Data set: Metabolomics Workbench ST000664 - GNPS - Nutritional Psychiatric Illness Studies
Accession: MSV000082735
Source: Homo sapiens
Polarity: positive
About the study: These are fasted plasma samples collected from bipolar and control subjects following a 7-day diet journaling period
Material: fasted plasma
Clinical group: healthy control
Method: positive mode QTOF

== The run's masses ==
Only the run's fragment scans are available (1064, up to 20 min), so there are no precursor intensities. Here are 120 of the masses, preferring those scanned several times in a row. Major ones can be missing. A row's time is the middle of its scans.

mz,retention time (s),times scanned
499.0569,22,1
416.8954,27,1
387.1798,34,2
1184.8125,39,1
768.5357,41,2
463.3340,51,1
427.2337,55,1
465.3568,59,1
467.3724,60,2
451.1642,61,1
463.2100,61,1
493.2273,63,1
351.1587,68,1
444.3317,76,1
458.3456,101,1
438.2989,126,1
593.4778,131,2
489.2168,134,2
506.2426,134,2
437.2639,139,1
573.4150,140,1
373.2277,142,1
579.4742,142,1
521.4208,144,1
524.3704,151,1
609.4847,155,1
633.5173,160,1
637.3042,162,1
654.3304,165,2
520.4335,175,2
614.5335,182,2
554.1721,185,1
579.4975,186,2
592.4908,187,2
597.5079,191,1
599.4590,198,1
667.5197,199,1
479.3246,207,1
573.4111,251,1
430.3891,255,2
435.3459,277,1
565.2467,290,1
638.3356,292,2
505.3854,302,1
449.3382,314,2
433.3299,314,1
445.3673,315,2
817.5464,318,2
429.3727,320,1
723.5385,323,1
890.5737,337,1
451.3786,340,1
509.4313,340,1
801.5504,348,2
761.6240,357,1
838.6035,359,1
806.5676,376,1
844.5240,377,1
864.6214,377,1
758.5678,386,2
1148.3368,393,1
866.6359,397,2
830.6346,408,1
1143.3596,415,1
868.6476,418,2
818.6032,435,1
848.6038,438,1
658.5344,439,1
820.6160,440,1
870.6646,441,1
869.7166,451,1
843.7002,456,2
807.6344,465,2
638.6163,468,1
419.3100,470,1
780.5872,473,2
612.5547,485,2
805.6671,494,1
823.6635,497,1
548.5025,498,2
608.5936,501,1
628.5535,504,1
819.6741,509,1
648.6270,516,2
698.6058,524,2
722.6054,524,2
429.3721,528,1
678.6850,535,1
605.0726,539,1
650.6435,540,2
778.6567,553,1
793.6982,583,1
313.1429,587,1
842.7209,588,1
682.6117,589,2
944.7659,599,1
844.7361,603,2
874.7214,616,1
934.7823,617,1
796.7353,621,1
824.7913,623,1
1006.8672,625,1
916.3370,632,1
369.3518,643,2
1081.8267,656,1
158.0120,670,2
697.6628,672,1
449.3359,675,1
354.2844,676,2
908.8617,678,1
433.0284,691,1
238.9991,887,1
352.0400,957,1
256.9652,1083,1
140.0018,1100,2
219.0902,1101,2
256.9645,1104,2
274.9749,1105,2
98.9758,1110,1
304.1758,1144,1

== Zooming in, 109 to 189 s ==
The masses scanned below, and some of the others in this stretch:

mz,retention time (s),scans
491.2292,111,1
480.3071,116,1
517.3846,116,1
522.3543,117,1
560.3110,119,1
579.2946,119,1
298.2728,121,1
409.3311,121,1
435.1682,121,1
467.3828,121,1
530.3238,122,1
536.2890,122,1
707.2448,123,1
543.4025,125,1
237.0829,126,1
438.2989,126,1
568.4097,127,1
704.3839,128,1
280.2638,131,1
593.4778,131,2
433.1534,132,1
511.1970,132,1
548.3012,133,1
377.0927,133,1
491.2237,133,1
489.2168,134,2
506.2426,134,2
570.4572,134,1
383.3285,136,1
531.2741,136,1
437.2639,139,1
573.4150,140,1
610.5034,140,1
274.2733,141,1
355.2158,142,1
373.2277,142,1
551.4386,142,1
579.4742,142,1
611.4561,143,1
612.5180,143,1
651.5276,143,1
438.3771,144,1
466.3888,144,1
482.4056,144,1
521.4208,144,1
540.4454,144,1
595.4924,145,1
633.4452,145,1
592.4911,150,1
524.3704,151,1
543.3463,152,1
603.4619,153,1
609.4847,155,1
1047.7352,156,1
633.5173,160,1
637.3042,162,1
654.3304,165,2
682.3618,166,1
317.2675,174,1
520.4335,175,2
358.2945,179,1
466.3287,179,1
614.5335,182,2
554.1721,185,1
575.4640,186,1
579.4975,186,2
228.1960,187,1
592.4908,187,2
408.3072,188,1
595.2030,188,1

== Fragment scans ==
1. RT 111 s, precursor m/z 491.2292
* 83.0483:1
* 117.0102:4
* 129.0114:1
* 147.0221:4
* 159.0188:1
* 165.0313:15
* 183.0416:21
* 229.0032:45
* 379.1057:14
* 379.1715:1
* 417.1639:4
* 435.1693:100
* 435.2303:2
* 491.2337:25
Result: Tentative composition C23H41O7P2+. Likely class: Benzene and substituted derivatives.
Fragment ions:
491.2337 C23H41O7P2+ precursor
435.1693 C19H33O7P2+ loss of C4H8
379.1057 C15H25O7P2+
229.0032 C5H11O6P2+
165.0313 C5H10O4P+

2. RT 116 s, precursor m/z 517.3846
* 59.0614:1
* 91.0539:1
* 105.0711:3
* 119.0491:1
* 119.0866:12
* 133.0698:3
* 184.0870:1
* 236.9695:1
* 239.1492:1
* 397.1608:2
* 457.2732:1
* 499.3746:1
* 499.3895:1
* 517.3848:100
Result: Composition C30H54NaO5+; not identified further. Another ion of the same compound would help confirm this.

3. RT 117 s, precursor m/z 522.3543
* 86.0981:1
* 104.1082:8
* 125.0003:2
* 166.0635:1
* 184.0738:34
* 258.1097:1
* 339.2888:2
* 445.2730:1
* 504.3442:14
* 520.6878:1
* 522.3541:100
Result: Level 3: LPC 18:1 | C26H52NO7P | [M+H]+.
Fragment ions:
522.3541 C26H53NO7P+ precursor
504.3442 C26H51NO6P+ loss of H2O
339.2888 C21H39O3+
184.0738 C5H15NO4P+
125.0003 C2H6O4P+

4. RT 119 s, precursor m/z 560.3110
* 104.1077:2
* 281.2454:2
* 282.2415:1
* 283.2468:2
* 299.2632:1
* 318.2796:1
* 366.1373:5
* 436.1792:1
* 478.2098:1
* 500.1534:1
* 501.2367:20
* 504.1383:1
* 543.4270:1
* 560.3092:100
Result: Elutes with scan 3, and together they fit one molecule, C26H52NO7P, as [M+H]+ there and [M+K]+ here. A weak lead: LPC 18:1, C26H52NO7P, [M+K]+. This scan alone may not settle the call.
Fragment ions:
560.3092 C26H52KNO7P+ precursor
501.2367 C23H43KO7P+ loss of C3H9N
104.1077 C5H14NO+

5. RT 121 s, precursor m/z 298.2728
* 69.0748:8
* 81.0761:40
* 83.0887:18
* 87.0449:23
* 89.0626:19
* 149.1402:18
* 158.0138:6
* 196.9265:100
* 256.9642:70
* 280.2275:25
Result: Fragments with one fitting formula: 87.0449 C4H7O2+.

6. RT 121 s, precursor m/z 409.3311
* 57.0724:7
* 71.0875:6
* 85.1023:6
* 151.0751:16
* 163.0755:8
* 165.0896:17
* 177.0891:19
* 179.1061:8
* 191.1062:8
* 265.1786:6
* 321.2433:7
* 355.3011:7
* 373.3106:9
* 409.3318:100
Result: Tentative composition C25H45O4+. This scan alone may not settle the call.

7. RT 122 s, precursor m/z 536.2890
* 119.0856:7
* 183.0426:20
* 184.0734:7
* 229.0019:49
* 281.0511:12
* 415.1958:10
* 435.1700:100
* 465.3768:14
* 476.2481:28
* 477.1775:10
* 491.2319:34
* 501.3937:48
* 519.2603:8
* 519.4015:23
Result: Neutral losses: C2H7N to 491.2319. Fragments with one fitting formula: 119.0856 C9H11+.

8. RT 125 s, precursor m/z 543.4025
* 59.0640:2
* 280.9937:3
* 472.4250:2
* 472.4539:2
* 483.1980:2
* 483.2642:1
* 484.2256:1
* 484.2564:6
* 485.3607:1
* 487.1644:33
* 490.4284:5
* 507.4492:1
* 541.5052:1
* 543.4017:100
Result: Tentative composition C32H56NaO5+. Another ion of the same compound would help confirm this.

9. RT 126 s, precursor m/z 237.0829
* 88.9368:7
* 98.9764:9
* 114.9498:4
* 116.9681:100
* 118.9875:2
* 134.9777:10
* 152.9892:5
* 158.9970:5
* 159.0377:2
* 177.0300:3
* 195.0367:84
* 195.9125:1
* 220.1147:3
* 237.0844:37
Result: Likely inorganic or metal-containing ion.

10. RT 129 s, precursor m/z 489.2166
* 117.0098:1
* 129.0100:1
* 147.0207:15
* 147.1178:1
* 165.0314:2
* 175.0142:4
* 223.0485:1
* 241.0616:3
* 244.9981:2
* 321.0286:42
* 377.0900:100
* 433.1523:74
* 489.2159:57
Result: Tentative composition C23H39O7P2+. Another ion of the same compound would help confirm this.
Fragment ions:
489.2159 C23H39O7P2+ precursor
433.1523 C19H31O7P2+ loss of C4H8
377.0900 C15H23O7P2+
321.0286 C11H15O7P2+
147.0207 C5H8O3P+

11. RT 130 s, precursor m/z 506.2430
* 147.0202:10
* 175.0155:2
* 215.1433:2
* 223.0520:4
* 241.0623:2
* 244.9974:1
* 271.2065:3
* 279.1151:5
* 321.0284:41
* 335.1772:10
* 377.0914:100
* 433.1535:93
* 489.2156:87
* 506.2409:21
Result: Ion C23H42NO7P2+, likely [M+NH4]+ of C23H38O7P2; structure open.
Possible structures for C23H38O7P2 [M+NH4]+ (probability):
CC(C)(C)c1cc(C(C)(C)C)c(OP2OCC3(CO2)COP(=O)(O)OC3)c(C(C)(C)C)c1 (in silico) (0.18)
none of these (0.82)
Fragment ions:
506.2409 C23H42NO7P2+ precursor
489.2156 C23H39O7P2+ loss of NH3
433.1535 C19H31O7P2+ loss of C4H11N
377.0914 C15H23O7P2+
335.1772 C19H28O3P+
321.0284 C11H15O7P2+
279.1151 C15H20O3P+
147.0202 C5H8O3P+

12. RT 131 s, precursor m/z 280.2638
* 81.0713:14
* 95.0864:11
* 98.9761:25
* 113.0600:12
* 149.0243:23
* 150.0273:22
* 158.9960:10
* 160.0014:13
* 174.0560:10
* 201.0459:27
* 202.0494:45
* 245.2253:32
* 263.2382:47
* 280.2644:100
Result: Tentative composition C18H34NO+.

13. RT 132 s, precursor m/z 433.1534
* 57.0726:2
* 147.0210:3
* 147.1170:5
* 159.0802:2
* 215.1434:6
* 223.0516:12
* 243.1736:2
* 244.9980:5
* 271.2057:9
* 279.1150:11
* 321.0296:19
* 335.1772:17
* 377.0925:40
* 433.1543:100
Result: Neutral losses: C4H8 to 377.0925, H3PO4 to 335.1772. Fragments with one fitting formula: 147.1170 C11H15+.

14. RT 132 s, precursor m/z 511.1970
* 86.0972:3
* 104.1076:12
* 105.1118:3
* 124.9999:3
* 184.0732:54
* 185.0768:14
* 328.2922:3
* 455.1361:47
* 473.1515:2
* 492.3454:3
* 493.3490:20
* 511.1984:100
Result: Elutes with scan 11, and the two masses fit one molecule, C23H38O7P2, as [M+NH4]+ there and [M+Na]+ here. Going by this scan only: Neutral losses: C4H8 to 455.1361. Fragments with one fitting formula: 104.1076 C5H14NO+.

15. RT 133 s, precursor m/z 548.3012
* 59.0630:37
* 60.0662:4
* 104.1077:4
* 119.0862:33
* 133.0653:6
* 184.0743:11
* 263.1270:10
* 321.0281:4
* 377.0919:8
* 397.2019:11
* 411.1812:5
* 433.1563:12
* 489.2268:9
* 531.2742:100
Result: Ion C33H42NO6+, likely [M+NH4]+ of C33H38O6; structure open.
Fragment ions:
531.2742 C33H39O6+ loss of NH3
489.2268 C30H33O6+ loss of C3H9N
411.1812 C24H27O6+
397.2019 C24H29O5+
263.1270 C15H19O4+
133.0653 C9H9O+
119.0862 C9H11+

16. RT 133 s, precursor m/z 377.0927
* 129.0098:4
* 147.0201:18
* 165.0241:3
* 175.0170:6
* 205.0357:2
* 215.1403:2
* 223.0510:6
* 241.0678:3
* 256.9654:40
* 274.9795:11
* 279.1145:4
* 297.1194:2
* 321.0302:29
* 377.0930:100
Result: Probably not a sample metabolite as such: iron adduct ion, FeC17H23NO5+.

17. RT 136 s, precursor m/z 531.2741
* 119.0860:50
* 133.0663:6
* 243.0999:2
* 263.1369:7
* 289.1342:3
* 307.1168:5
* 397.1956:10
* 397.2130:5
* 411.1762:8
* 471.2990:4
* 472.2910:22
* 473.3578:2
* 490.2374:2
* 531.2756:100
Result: Comes out with scan 15, and the two masses fit one molecule, C33H38O6, as [M+NH4]+ there and [M+H]+ here. The ion is then C33H39O6+.
Fragment ions:
531.2756 C33H39O6+ precursor
397.1956 C31H25+
307.1168 C16H19O6+
119.0860 C9H11+

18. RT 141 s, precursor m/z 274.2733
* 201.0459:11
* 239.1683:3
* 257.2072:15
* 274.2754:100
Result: Composition C16H36NO2+; not identified further.

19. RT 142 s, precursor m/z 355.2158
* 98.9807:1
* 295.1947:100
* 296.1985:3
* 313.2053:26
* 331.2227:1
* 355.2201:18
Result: Neutral losses: C2H2O to 313.2053, C2H4O2 to 295.1947.

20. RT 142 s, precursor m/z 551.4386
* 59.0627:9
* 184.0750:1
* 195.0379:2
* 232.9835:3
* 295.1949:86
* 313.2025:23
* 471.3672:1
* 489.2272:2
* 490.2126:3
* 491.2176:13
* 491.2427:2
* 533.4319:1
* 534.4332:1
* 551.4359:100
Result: Ranked ion formulas (unconfirmed): C32H59N2O5+ 0.62. Top candidate: [M+H]+ of C32H58N2O5.

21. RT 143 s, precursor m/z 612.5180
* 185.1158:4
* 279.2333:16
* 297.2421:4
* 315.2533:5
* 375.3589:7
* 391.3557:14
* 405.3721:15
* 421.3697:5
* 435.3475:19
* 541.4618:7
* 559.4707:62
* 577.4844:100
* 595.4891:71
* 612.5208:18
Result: Ion C36H70NO6+, likely [M+NH4]+ of C36H66O6; structure open.
Fragment ions:
612.5208 C36H70NO6+ precursor
577.4844 C36H65O5+ loss of H2O + NH3
559.4707 C36H63O4+ loss of 2 H2O + NH3
541.4618 C36H61O3+
421.3697 C27H49O3+
405.3721 C27H49O2+
391.3557 C26H47O2+
315.2533 C18H35O4+
297.2421 C18H33O3+
279.2333 C18H31O2+

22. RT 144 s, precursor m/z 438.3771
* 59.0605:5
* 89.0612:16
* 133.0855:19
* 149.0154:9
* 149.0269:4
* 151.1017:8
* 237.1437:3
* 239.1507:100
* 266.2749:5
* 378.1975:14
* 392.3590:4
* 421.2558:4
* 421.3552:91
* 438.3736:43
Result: Composition C23H52NO6+; not identified further. This scan alone may not settle the call.

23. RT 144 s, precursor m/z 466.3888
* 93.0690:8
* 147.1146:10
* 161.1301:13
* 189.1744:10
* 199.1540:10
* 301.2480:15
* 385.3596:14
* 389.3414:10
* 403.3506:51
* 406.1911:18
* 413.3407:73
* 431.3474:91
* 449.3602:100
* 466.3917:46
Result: Composition C28H52NO4+; not identified further. This scan alone may not settle the call.

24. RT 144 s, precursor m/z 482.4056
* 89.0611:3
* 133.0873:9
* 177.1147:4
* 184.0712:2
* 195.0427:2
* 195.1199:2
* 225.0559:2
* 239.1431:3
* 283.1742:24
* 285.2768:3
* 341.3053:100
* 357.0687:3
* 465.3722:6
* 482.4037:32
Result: Tentative composition C25H56NO7+. This scan alone may not settle the call. Some main peaks are unassigned, so the spectrum may be mixed.

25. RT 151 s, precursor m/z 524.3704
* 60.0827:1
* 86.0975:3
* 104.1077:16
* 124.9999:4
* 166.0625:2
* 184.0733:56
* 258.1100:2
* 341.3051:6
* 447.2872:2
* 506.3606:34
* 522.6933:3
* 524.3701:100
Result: Fragments are those of a lysophosphatidylcholine. Mass fits LPC 18:0, C26H54NO7P, as [M+H]+.
Fragment ions:
524.3701 C26H55NO7P+ precursor
506.3606 C26H53NO6P+ loss of H2O
341.3051 C21H41O3+
258.1100 C8H21NO6P+
184.0733 C5H15NO4P+
124.9999 C2H6O4P+
104.1077 C5H14NO+

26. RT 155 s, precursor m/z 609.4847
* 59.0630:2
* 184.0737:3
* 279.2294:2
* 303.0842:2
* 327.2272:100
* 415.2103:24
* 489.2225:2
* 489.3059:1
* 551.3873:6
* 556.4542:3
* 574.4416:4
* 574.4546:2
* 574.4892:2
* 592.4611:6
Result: Ranked ion formulas (unconfirmed): C32H69N2O6S+ 0.36.

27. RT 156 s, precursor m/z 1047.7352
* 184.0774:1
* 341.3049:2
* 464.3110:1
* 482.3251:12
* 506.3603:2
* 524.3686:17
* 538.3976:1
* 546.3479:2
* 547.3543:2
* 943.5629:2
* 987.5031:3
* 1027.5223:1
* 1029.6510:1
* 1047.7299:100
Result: Appears at about the same time as scan 25, and the two masses fit one molecule, C26H54NO7P, as [M+H]+ there and [2M+H]+ here. So this ion is probably C52H109N2O14P2+.

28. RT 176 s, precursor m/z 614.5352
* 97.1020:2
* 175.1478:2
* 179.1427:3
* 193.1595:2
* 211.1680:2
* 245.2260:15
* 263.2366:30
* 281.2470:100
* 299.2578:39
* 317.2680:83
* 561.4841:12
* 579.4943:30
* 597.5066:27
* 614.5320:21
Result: Ion C36H72NO6+, likely [M+NH4]+ of C36H68O6; structure open.
Fragment ions:
614.5320 C36H72NO6+ precursor
597.5066 C36H69O6+ loss of NH3
317.2680 C18H37O4+
299.2578 C18H35O3+
281.2470 C18H33O2+
263.2366 C18H31O+
245.2260 C18H29+

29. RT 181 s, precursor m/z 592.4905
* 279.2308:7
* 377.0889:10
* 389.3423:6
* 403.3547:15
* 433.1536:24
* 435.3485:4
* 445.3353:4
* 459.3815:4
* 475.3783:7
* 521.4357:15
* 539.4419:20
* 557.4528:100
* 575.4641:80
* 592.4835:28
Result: Tentative composition C36H66NO5+. This scan alone may not settle the call.

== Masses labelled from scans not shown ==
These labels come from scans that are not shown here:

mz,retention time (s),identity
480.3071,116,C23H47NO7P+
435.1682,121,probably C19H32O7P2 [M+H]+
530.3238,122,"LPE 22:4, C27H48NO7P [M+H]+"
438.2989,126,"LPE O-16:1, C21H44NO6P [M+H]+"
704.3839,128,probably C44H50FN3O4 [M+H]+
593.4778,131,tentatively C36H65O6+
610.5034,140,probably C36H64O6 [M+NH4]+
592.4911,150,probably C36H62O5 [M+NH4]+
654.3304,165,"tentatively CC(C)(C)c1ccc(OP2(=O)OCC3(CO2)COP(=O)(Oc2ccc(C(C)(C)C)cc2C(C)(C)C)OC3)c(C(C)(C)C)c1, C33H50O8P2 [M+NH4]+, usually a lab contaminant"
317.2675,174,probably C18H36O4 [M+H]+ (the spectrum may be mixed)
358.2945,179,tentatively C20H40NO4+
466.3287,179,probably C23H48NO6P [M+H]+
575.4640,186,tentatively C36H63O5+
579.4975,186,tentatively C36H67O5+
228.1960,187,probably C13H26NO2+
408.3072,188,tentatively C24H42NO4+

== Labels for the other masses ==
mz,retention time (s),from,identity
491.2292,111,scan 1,tentatively C23H41O7P2+
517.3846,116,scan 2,probably C30H54NaO5+
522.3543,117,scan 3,"LPC 18:1, C26H52NO7P [M+H]+"
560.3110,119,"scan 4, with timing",probably [M+K]+ of the molecule that gives 522.3543 (LPC 18:1)
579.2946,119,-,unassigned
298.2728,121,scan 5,unassigned
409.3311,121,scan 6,tentatively C25H45O4+
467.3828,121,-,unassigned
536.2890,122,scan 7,unassigned
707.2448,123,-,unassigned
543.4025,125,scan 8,tentatively C32H56NaO5+
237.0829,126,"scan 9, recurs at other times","probably an inorganic or metal-containing ion (perhaps background, or a peak's tail)"
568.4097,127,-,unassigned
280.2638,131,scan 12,tentatively C18H34NO+
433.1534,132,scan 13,unassigned
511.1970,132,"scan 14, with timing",probably [M+Na]+ of the molecule that gives 506.2426 (C23H38O7P2)
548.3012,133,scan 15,probably C33H38O6 [M+NH4]+
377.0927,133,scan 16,probably an iron adduct ion
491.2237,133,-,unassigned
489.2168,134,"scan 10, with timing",probably [M+H]+ of the molecule that gives 506.2426 (C23H38O7P2)
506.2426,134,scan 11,probably C23H38O7P2 [M+NH4]+
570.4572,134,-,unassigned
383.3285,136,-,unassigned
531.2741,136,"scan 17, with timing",probably [M+H]+ of the molecule that gives 548.3012 (C33H38O6)
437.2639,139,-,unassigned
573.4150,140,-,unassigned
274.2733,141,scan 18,probably C16H36NO2+
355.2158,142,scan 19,unassigned
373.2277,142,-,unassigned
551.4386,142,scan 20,unassigned
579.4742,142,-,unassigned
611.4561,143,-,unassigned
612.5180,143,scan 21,probably C36H66O6 [M+NH4]+
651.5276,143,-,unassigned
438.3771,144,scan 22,probably C23H52NO6+
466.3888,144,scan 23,probably C28H52NO4+
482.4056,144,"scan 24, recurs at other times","tentatively C25H56NO7+ (the spectrum may be mixed) (perhaps background, or a peak's tail)"
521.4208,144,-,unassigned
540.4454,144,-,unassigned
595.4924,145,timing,probably [M+H]+ of the molecule that gives 612.5180 (C36H66O6)
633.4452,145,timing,probably [M+K]+ of the molecule that gives 612.5180 (C36H66O6)
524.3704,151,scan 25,"LPC 18:0, C26H54NO7P [M+H]+"
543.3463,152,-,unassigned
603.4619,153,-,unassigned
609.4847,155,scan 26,unassigned
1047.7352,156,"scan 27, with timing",probably [2M+H]+ of the molecule that gives 524.3704 (LPC 18:0)
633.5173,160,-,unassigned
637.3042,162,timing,"probably [M+H]+ of the molecule that gives 654.3304 (C33H50O8P2), usually a lab contaminant"
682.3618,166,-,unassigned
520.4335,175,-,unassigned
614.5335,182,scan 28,probably C36H68O6 [M+NH4]+
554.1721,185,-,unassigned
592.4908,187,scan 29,tentatively C36H66NO5+
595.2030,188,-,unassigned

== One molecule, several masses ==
- At 117 s, 2 masses probably come from one molecule, LPC 18:1 (C26H52NO7P): 522.3543 [M+H]+ and 560.3110 [M+K]+.
- At 133 s, 2 masses probably come from one molecule, C33H38O6: 548.3012 [M+NH4]+ and 531.2741 [M+H]+.
- At 134 s, 3 masses probably come from one molecule, C23H38O7P2: 506.2426 [M+NH4]+, 489.2168 [M+H]+ and 511.1970 [M+Na]+.
- At 143 s, 3 masses probably come from one molecule, C36H66O6: 612.5180 [M+NH4]+, 595.4924 [M+H]+ and 633.4452 [M+K]+.
- At 151 s, 2 masses probably come from one molecule, LPC 18:0 (C26H54NO7P): 524.3704 [M+H]+ and 1047.7352 [2M+H]+.
- At 165 s, 2 masses probably come from one molecule, tentatively CC(C)(C)c1ccc(OP2(=O)OCC3(CO2)COP(=O)(Oc2ccc(C(C)(C)C)cc2C(C)(C)C)OC3)c(C(C)(C)C)c1 (C33H50O8P2), usually a lab contaminant: 654.3304 [M+NH4]+ and 637.3042 [M+H]+.